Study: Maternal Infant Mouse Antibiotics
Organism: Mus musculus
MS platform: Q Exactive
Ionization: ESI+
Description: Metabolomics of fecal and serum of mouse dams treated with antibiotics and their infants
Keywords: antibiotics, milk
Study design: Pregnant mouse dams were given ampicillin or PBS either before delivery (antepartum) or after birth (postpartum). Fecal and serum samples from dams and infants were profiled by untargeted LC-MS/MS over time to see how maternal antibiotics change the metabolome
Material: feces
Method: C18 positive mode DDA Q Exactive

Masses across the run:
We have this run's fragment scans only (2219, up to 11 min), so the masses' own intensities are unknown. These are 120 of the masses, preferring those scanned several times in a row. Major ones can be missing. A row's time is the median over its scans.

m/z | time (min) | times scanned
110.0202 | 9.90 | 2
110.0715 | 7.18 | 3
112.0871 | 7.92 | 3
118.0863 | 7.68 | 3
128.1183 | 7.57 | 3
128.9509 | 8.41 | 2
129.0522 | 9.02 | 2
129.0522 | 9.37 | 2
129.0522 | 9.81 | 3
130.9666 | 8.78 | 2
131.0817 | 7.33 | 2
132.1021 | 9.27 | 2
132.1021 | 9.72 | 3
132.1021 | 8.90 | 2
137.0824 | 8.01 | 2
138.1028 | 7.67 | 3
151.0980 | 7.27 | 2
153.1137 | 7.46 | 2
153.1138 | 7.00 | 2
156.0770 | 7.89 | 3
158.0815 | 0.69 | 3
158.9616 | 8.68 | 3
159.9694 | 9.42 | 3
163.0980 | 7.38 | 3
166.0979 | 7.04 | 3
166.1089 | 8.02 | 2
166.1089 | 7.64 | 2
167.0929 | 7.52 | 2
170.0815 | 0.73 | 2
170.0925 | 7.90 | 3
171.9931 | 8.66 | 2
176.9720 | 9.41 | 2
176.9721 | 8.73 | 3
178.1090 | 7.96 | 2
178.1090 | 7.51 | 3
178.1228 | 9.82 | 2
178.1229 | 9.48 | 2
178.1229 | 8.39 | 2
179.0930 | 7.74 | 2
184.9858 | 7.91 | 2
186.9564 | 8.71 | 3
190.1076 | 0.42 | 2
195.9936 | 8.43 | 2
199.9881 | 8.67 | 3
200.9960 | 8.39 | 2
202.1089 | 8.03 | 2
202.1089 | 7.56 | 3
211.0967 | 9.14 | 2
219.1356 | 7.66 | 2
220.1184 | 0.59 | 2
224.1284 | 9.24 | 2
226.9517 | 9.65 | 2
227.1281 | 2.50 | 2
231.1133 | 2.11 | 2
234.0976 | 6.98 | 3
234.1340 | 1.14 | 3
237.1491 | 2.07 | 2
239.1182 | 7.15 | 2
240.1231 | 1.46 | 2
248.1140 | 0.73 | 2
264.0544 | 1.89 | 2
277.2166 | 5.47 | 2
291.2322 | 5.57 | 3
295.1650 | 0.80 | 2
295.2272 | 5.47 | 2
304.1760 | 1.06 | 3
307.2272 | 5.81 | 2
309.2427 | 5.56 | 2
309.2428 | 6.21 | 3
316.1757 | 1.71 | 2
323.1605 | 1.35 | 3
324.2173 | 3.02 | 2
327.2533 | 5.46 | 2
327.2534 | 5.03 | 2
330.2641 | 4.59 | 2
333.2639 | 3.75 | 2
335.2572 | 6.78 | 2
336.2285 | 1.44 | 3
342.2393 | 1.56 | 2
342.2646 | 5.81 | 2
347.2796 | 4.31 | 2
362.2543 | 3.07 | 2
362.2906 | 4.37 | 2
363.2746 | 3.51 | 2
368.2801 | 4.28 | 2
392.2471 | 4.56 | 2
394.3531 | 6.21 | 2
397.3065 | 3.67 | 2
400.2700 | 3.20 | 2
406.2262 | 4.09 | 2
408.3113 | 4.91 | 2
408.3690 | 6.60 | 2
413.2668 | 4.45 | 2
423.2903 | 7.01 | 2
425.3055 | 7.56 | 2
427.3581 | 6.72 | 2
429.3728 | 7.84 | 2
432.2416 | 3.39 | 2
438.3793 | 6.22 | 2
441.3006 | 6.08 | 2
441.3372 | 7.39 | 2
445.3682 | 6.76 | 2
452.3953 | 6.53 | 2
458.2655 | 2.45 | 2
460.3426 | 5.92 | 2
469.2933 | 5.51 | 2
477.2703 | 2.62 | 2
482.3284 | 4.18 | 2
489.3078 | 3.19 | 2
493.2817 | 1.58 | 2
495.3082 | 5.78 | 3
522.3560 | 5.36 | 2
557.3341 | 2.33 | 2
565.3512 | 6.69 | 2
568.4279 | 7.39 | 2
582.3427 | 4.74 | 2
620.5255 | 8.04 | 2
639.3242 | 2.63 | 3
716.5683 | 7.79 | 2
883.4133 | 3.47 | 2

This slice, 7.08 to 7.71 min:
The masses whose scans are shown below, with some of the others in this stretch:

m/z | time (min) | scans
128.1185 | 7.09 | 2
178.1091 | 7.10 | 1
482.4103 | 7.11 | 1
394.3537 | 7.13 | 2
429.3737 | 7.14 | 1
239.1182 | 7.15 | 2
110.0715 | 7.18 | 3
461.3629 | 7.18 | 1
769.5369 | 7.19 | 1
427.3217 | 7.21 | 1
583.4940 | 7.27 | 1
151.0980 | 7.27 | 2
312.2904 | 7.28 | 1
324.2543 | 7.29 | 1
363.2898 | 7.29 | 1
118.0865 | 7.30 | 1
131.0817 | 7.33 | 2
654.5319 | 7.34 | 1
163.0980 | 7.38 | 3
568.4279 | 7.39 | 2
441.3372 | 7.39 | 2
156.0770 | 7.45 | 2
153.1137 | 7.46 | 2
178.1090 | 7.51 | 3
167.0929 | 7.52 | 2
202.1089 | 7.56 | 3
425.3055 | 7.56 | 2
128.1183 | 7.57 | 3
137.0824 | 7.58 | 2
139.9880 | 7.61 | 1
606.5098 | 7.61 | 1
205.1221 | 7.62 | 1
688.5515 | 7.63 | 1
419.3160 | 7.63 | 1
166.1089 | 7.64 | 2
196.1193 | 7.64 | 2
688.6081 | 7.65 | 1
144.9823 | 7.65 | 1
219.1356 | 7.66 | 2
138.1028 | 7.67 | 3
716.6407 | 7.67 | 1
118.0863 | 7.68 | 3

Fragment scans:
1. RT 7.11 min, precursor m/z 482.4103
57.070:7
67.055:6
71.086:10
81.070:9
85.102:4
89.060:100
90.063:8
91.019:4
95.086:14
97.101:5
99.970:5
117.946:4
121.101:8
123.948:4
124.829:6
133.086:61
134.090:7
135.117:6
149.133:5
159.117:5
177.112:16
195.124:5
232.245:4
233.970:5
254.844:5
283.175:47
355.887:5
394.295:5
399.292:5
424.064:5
Low-mass fragments fit 159.117 C12H15+, 135.117 C10H15+, 133.086 C6H13O3+, 95.086 C7H11+, 89.060 C4H9O2+, 81.070 C6H9+, 71.086 C5H11+, 67.055 C5H7+, 57.070 C4H9+. Commonly read as 133.086 (polyethylene glycol unit), 89.060 (polyethylene glycol unit), though other structures fit.

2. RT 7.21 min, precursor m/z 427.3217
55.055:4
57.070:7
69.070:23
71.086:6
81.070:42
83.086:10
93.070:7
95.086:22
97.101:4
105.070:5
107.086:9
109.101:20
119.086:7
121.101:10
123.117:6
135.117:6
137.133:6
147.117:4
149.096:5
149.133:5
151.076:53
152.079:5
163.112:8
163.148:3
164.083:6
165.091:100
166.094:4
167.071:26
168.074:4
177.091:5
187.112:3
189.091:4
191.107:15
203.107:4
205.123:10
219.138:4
The ion is C28H43O3+. Class: Prenol lipids.
Assigned peaks:
  m/z 205.123 C13H17O2+
  m/z 203.107 C13H15O2+
  m/z 191.107 C12H15O2+
  m/z 189.091 C12H13O2+
  m/z 177.091 C11H13O2+
  m/z 167.071 C9H11O3+
  m/z 165.091 C10H13O2+
  m/z 163.112 C11H15O+
  m/z 151.076 C9H11O2+
  m/z 149.133 C11H17+
  m/z 149.096 C10H13O+
  m/z 137.133 C10H17+
  m/z 135.117 C10H15+
  m/z 123.117 C9H15+
  m/z 119.086 C9H11+
  m/z 109.101 C8H13+
  m/z 107.086 C8H11+
  m/z 105.070 C8H9+
  m/z 95.086 C7H11+
  m/z 93.070 C7H9+
  m/z 83.086 C6H11+
  m/z 81.070 C6H9+
  m/z 71.086 C5H11+
  m/z 69.070 C5H9+
  m/z 57.070 C4H9+
Candidates for C28H42O3 [M+H]+, with the chance of each:
  CC(C)=CCCC(C)=CCCC(C)=CCCC(C)(O)CCC1=CC(=O)C(C)=C(C)C1=O (0.11)
  13'-Hydroxy-gamma-tocotrienol, CC(=CCCC(C)=CCCC(C)=CCCC1(C)CCc2cc(O)c(C)c(C)c2O1)CO (0.08)
  CC(C)=CCCC(C)=CCCC(C)=CCCC1(C)CC(O)c2cc(O)c(C)c(C)c2O1 (0.04)
  CC(C)=CCCC(C)=CCCC(C)=CCCC1(C)CCc2c(C)c(OO)cc(C)c2O1 (0.04)
  other (0.73)

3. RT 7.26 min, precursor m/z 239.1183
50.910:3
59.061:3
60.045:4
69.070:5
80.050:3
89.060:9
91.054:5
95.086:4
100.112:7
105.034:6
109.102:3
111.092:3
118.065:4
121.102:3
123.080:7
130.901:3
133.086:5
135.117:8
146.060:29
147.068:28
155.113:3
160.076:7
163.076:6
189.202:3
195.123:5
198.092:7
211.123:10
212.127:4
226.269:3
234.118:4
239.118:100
C15H15N2O+; most likely C15H14N2O as [M+H]+. No structure assigned. A better scan would help confirm this.
Assigned peaks:
  m/z 239.118 C15H15N2O+ (precursor)
  m/z 211.123 C14H15N2+ (CO lost)
  m/z 198.092 C13H12NO+ (C2H3N lost)
  m/z 160.076 C10H10NO+ (C5H5N lost)
  m/z 147.068 C9H9NO+•
  m/z 146.060 C9H8NO+ (C6H7N lost)
  m/z 123.080 C8H11O+
  m/z 118.065 C8H8N+
  m/z 105.034 C7H5O+
  m/z 95.086 C7H11+
  m/z 91.054 C7H7+
  m/z 80.050 C5H6N+
  m/z 69.070 C5H9+
  m/z 60.045 C2H6NO+
  m/z 59.061 C2H7N2+
Candidates for C15H14N2O [M+H]+, with the chance of each:
  1-methyl-3-(pyridin-4-ylmethyl)-3H-indol-2-one, CN1C(=O)C(Cc2ccncc2)c2ccccc21 (0.09)
  1-methyl-3-(pyridin-3-ylmethyl)-3H-indol-2-one, CN1C(=O)C(Cc2cccnc2)c2ccccc21 (0.03)
  other (0.88)

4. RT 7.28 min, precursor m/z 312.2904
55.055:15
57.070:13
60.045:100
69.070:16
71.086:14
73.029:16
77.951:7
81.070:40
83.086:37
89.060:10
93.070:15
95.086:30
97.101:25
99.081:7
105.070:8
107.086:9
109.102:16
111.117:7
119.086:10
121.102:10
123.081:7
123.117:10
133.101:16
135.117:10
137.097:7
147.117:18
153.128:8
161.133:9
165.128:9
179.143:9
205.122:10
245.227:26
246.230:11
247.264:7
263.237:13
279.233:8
The ion is C19H38NO2+.
Assigned peaks:
  m/z 263.237 C18H31O+
  m/z 245.227 C18H29+
  m/z 165.128 C11H17O+
  m/z 161.133 C12H17+
  m/z 153.128 C10H17O+
  m/z 147.117 C11H15+
  m/z 137.097 C9H13O+
  m/z 135.117 C10H15+
  m/z 133.101 C10H13+
  m/z 123.117 C9H15+
  m/z 123.081 C8H11O+
  m/z 119.086 C9H11+
  m/z 111.117 C8H15+
  m/z 109.102 C8H13+
  m/z 107.086 C8H11+
  m/z 105.070 C8H9+
  m/z 99.081 C6H11O+
  m/z 97.101 C7H13+
  m/z 95.086 C7H11+
  m/z 93.070 C7H9+
  m/z 83.086 C6H11+
  m/z 81.070 C6H9+
  m/z 73.029 C3H5O2+
  m/z 71.086 C5H11+
  m/z 69.070 C5H9+
  m/z 57.070 C4H9+
  m/z 55.055 C4H7+

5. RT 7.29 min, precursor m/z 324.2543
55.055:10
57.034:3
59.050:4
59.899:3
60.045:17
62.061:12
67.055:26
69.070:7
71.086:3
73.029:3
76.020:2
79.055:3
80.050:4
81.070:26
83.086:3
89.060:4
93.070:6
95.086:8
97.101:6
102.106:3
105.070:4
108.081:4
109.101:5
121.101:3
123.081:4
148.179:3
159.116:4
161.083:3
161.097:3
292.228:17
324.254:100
The ion is C19H34NO3+.
Assigned peaks:
  m/z 324.254 C19H34NO3+ (precursor)
  m/z 292.228 C18H30NO2+ (CH4O lost)
  m/z 161.097 C11H13O+
  m/z 161.083 C10H11NO+•
  m/z 159.116 C12H15+
  m/z 123.081 C8H11O+
  m/z 109.101 C8H13+
  m/z 108.081 C7H10N+
  m/z 105.070 C8H9+
  m/z 97.101 C7H13+
  m/z 95.086 C7H11+
  m/z 93.070 C7H9+
  m/z 83.086 C6H11+
  m/z 81.070 C6H9+
  m/z 80.050 C5H6N+
  m/z 79.055 C6H7+
  m/z 73.029 C3H5O2+
  m/z 71.086 C5H11+
  m/z 69.070 C5H9+
  m/z 67.055 C5H7+
  m/z 62.061 C2H8NO+
  m/z 60.045 C2H6NO+
  m/z 59.050 C3H7O+
  m/z 57.034 C3H5O+
  m/z 55.055 C4H7+

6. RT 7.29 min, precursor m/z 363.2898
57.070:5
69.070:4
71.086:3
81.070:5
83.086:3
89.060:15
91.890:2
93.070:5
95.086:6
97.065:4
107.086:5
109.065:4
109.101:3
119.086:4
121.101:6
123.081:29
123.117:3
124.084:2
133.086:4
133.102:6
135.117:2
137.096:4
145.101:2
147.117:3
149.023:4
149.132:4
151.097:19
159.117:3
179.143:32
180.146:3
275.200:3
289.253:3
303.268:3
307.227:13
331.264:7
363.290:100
The ion is C23H39O3+.
Assigned peaks:
  m/z 363.290 C23H39O3+ (precursor)
  m/z 331.264 C22H35O2+ (CH4O lost)
  m/z 307.227 C19H31O3+ (C4H8 lost)
  m/z 303.268 C21H35O+ (C2H4O2 lost)
  m/z 289.253 C20H33O+ (C3H6O2 lost)
  m/z 179.143 C12H19O+
  m/z 159.117 C12H15+
  m/z 149.132 C11H17+
  m/z 147.117 C11H15+
  m/z 145.101 C11H13+
  m/z 137.096 C9H13O+
  m/z 135.117 C10H15+
  m/z 133.102 C10H13+
  m/z 123.117 C9H15+
  m/z 123.081 C8H11O+
  m/z 119.086 C9H11+
  m/z 109.101 C8H13+
  m/z 109.065 C7H9O+
  m/z 107.086 C8H11+
  m/z 97.065 C6H9O+
  m/z 95.086 C7H11+
  m/z 93.070 C7H9+
  m/z 83.086 C6H11+
  m/z 81.070 C6H9+
  m/z 71.086 C5H11+
  m/z 69.070 C5H9+
  m/z 57.070 C4H9+
Candidates for C23H38O3 [M+H]+, with the chance of each:
  methyl 11-(3,4-dimethyl-5-pentylfuran-2-yl)undec-10-enoate, CCCCCc1oc(C=CCCCCCCCCC(=O)OC)c(C)c1C (0.13)
  other (0.87)

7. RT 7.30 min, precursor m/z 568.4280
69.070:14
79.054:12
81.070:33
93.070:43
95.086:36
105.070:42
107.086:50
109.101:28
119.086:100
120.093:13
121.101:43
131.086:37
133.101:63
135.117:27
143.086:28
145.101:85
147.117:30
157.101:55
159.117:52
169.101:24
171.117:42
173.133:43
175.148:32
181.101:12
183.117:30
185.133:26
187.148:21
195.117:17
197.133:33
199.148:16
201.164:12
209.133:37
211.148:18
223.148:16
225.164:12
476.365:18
Best ion formula, uncertain: C36H59NO2P+. Another ion of the same compound would help confirm this.

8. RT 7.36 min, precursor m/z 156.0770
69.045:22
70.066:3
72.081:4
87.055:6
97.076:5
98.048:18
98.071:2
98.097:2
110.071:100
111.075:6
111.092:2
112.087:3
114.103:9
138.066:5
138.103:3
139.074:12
[M+H]+ of C6H9N3O2, probably histidine, NC(Cc1c[nH]cn1)C(=O)O.
Assigned peaks:
  m/z 139.074 C6H9N3O+•
  m/z 138.066 C6H8N3O+ (H2O lost)
  m/z 110.071 C5H8N3+ histidine immonium
  m/z 97.076 C5H9N2+ (CHNO2 lost)
  m/z 87.055 C3H7N2O+ (C3H3NO lost)
  m/z 72.081 C4H10N+ (C2N2O2 lost)
  m/z 69.045 C3H5N2+ (C3H5NO2 lost)
Candidates for C6H9N3O2 [M+H]+, with the chance of each:
  histidine, NC(Cc1c[nH]cn1)C(=O)O (0.77)
  other (0.23)

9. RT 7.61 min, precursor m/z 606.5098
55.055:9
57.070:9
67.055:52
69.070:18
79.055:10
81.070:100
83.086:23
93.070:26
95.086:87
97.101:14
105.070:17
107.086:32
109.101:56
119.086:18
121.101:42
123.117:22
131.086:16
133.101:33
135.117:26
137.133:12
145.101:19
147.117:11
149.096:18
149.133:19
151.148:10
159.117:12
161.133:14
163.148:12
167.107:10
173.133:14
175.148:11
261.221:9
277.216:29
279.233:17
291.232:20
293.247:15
C37H68NO5+; most likely C37H64O5 as [M+NH4]+. No structure assigned.
Assigned peaks:
  m/z 293.247 C19H33O2+
  m/z 291.232 C19H31O2+
  m/z 279.233 C18H31O2+
  m/z 277.216 C18H29O2+
  m/z 261.221 C18H29O+
  m/z 175.148 C13H19+
  m/z 173.133 C13H17+
  m/z 167.107 C10H15O2+
  m/z 163.148 C12H19+
  m/z 161.133 C12H17+
  m/z 159.117 C12H15+
  m/z 151.148 C11H19+
  m/z 149.133 C11H17+
  m/z 149.096 C10H13O+
  m/z 147.117 C11H15+
  m/z 145.101 C11H13+
  m/z 137.133 C10H17+
  m/z 135.117 C10H15+
  m/z 133.101 C10H13+
  m/z 131.086 C10H11+
  m/z 123.117 C9H15+
  m/z 119.086 C9H11+
  m/z 109.101 C8H13+
  m/z 107.086 C8H11+
  m/z 105.070 C8H9+
  m/z 97.101 C7H13+
  m/z 95.086 C7H11+
  m/z 93.070 C7H9+
  m/z 83.086 C6H11+
  m/z 81.070 C6H9+
  m/z 79.055 C6H7+
  m/z 69.070 C5H9+
  m/z 67.055 C5H7+
  m/z 57.070 C4H9+
  m/z 55.055 C4H7+

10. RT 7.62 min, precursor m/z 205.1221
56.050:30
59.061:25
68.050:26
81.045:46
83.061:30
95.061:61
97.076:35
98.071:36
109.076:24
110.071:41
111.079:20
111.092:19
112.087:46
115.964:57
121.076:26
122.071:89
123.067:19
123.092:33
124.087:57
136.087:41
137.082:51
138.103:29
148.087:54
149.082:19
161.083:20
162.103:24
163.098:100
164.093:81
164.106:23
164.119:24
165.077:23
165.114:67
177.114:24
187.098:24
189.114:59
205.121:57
Low-mass fragments fit 164.119 C9H14N3+, 162.103 C9H12N3+, 148.087 C8H10N3+, 138.103 C7H12N3+, 136.087 C7H10N3+, 112.087 C5H10N3+, 111.092 C6H11N2+, 98.071 C4H8N3+, 97.076 C5H9N2+, 83.061 C4H7N2+, 68.050 C4H6N+, 59.061 C2H7N2+.

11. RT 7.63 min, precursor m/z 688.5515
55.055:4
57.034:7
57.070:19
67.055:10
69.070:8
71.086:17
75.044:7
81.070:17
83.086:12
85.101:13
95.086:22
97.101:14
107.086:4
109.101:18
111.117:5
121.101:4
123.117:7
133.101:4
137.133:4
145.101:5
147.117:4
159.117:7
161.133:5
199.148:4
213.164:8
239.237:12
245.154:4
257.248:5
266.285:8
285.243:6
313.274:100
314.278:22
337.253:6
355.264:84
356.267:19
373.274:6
Tentatively cholic acid-C18:2, CCCCCC=CCC=CCCCCCCCC(=O)OC1CCC2(C)C(C1)CC(O)C1C2CC(O)C2(C)C(C(C)CCC(=O)O)CCC12 or a related isomer (C42H70O6, [M+NH4]+).
Assigned peaks:
  m/z 373.274 C24H37O3+
  m/z 355.264 C24H35O2+
  m/z 337.253 C24H33O+
  m/z 313.274 C19H37O3+
  m/z 285.243 C17H33O3+
  m/z 266.285 C18H36N+
  m/z 257.248 C16H33O2+
  m/z 245.154 C16H21O2+
  m/z 239.237 C16H31O+
  m/z 213.164 C16H21+
  m/z 199.148 C15H19+
  m/z 161.133 C12H17+
  m/z 159.117 C12H15+
  m/z 147.117 C11H15+
  m/z 145.101 C11H13+
  m/z 137.133 C10H17+
  m/z 133.101 C10H13+
  m/z 123.117 C9H15+
  m/z 111.117 C8H15+
  m/z 109.101 C8H13+
  m/z 107.086 C8H11+
  m/z 97.101 C7H13+
  m/z 95.086 C7H11+
  m/z 85.101 C6H13+
  m/z 83.086 C6H11+
  m/z 81.070 C6H9+
  m/z 75.044 C3H7O2+
  m/z 71.086 C5H11+
  m/z 69.070 C5H9+
  m/z 67.055 C5H7+
  m/z 57.070 C4H9+
  m/z 57.034 C3H5O+
  m/z 55.055 C4H7+

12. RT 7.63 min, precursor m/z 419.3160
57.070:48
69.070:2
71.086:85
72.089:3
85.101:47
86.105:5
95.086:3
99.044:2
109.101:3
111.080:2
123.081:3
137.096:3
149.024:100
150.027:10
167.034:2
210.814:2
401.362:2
Low-mass fragments fit 85.101 C6H13+, 71.086 C5H11+.

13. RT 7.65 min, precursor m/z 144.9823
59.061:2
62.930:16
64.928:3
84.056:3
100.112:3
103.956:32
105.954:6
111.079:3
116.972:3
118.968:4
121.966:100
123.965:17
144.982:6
Reads as inorganic or metal-containing ion.

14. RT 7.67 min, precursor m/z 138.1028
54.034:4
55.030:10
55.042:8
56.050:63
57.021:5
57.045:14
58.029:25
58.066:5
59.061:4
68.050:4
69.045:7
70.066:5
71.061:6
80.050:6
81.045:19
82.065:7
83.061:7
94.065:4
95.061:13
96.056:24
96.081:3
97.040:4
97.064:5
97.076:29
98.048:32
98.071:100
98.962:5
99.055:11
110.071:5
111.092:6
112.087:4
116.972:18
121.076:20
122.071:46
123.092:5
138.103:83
C7H12N3+; most likely C7H11N3 as [M+H]+. No structure assigned.
Assigned peaks:
  m/z 138.103 C7H12N3+ (precursor)
  m/z 122.071 C6H8N3+ (CH4 lost)
  m/z 121.076 C7H9N2+ (NH3 lost)
  m/z 112.087 C5H10N3+ (C2H2 lost)
  m/z 111.092 C6H11N2+ (HCN lost)
  m/z 110.071 C5H8N3+ (C2H4 lost)
  m/z 98.071 C4H8N3+ (C3H4 lost)
  m/z 97.076 C5H9N2+ (C2H3N lost)
  m/z 96.056 C4H6N3+ (C3H6 lost)
  m/z 95.061 C5H7N2+ (C2H5N lost)
  m/z 83.061 C4H7N2+ (C3H5N lost)
  m/z 82.065 C5H8N+ (C2H4N2 lost)
  m/z 81.045 C4H5N2+ (C3H7N lost)
  m/z 80.050 C5H6N+ (C2H6N2 lost)
  m/z 71.061 C3H7N2+ (C4H5N lost)
  m/z 70.066 C4H8N+ (C3H4N2 lost)
  m/z 69.045 C3H5N2+ (C4H7N lost)
  m/z 58.066 C3H8N+ (C4H4N2 lost)
  m/z 57.045 C2H5N2+ (C5H7N lost)
  m/z 56.050 C3H6N+ (C4H6N2 lost)
  m/z 55.030 C2H3N2+ (C5H9N lost)
  m/z 54.034 C3H4N+ (C4H8N2 lost)

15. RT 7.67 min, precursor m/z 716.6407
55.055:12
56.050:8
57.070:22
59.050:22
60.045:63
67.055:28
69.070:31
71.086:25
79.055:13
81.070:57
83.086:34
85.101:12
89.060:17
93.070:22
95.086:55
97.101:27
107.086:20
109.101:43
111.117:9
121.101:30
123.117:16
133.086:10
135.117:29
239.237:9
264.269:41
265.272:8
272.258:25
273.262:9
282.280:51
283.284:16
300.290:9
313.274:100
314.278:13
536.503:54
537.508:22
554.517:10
Best ion formula, uncertain: C42H86NO7+. This spectrum alone may not be enough to confirm it.
Assigned peaks:
  m/z 554.517 C34H68NO4+
  m/z 313.274 C19H37O3+
  m/z 300.290 C18H38NO2+
  m/z 282.280 C18H36NO+
  m/z 272.258 C16H34NO2+
  m/z 264.269 C18H34N+
  m/z 239.237 C16H31O+
  m/z 135.117 C10H15+
  m/z 123.117 C9H15+
  m/z 111.117 C8H15+
  m/z 109.101 C8H13+
  m/z 107.086 C8H11+
  m/z 97.101 C7H13+
  m/z 95.086 C7H11+
  m/z 93.070 C7H9+
  m/z 85.101 C6H13+
  m/z 83.086 C6H11+
  m/z 81.070 C6H9+
  m/z 79.055 C6H7+
  m/z 71.086 C5H11+
  m/z 69.070 C5H9+
  m/z 67.055 C5H7+
  m/z 59.050 C3H7O+
  m/z 57.070 C4H9+
  m/z 55.055 C4H7+

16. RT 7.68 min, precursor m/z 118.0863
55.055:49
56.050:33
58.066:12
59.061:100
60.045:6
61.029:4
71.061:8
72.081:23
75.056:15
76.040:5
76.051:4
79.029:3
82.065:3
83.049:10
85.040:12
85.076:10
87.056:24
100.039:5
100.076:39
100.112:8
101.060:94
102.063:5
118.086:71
The ion is C5H12NO2+.
Assigned peaks:
  m/z 118.086 C5H12NO2+ (precursor)
  m/z 101.060 C5H9O2+ (NH3 lost)
  m/z 100.076 C5H10NO+ (H2O lost)
  m/z 83.049 C5H7O+ (H2O + NH3 lost)
  m/z 76.040 C2H6NO2+ (C3H6 lost)
  m/z 72.081 C4H10N+ (CH2O2 lost)
  m/z 60.045 C2H6NO+ (C3H6O lost)
  m/z 58.066 C3H8N+ (C2H4O2 lost)
  m/z 56.050 C3H6N+ (C2H6O2 lost)
  m/z 55.055 C4H7+ (CH5NO2 lost)

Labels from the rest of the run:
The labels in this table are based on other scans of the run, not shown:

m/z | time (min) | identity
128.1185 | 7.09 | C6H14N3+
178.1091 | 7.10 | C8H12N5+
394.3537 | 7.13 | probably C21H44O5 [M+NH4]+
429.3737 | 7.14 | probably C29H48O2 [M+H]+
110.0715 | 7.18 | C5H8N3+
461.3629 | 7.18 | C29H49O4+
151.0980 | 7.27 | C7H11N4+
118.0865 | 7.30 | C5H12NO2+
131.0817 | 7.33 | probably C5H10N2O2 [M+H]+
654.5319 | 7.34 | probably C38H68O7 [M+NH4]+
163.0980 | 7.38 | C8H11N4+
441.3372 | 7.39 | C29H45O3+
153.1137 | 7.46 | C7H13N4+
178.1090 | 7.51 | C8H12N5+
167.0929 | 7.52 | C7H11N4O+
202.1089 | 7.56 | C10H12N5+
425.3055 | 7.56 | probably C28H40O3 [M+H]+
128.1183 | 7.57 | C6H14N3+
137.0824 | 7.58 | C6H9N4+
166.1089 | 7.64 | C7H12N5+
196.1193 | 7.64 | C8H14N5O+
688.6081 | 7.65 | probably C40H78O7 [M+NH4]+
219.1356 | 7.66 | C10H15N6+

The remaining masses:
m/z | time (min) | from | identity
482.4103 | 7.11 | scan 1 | no label
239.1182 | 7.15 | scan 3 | probably C15H14N2O [M+H]+
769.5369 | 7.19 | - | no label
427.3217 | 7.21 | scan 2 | C28H43O3+
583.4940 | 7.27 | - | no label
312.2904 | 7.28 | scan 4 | C19H38NO2+
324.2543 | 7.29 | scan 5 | C19H34NO3+
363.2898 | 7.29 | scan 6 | C23H39O3+
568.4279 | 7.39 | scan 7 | tentatively C36H59NO2P+
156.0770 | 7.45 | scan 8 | likely histidine, C6H9N3O2 [M+H]+
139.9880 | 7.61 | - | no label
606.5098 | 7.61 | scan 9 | probably C37H64O5 [M+NH4]+
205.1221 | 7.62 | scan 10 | no label
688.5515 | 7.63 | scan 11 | tentatively cholic acid-C18:2 or an isomer, C42H70O6 [M+NH4]+
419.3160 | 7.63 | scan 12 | no label
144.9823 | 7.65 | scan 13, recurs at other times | probably an inorganic or metal-containing ion (perhaps background, or a peak's tail)
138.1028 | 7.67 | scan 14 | probably C7H11N3 [M+H]+
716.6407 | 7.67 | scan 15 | tentatively C42H86NO7+
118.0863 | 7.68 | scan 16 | C5H12NO2+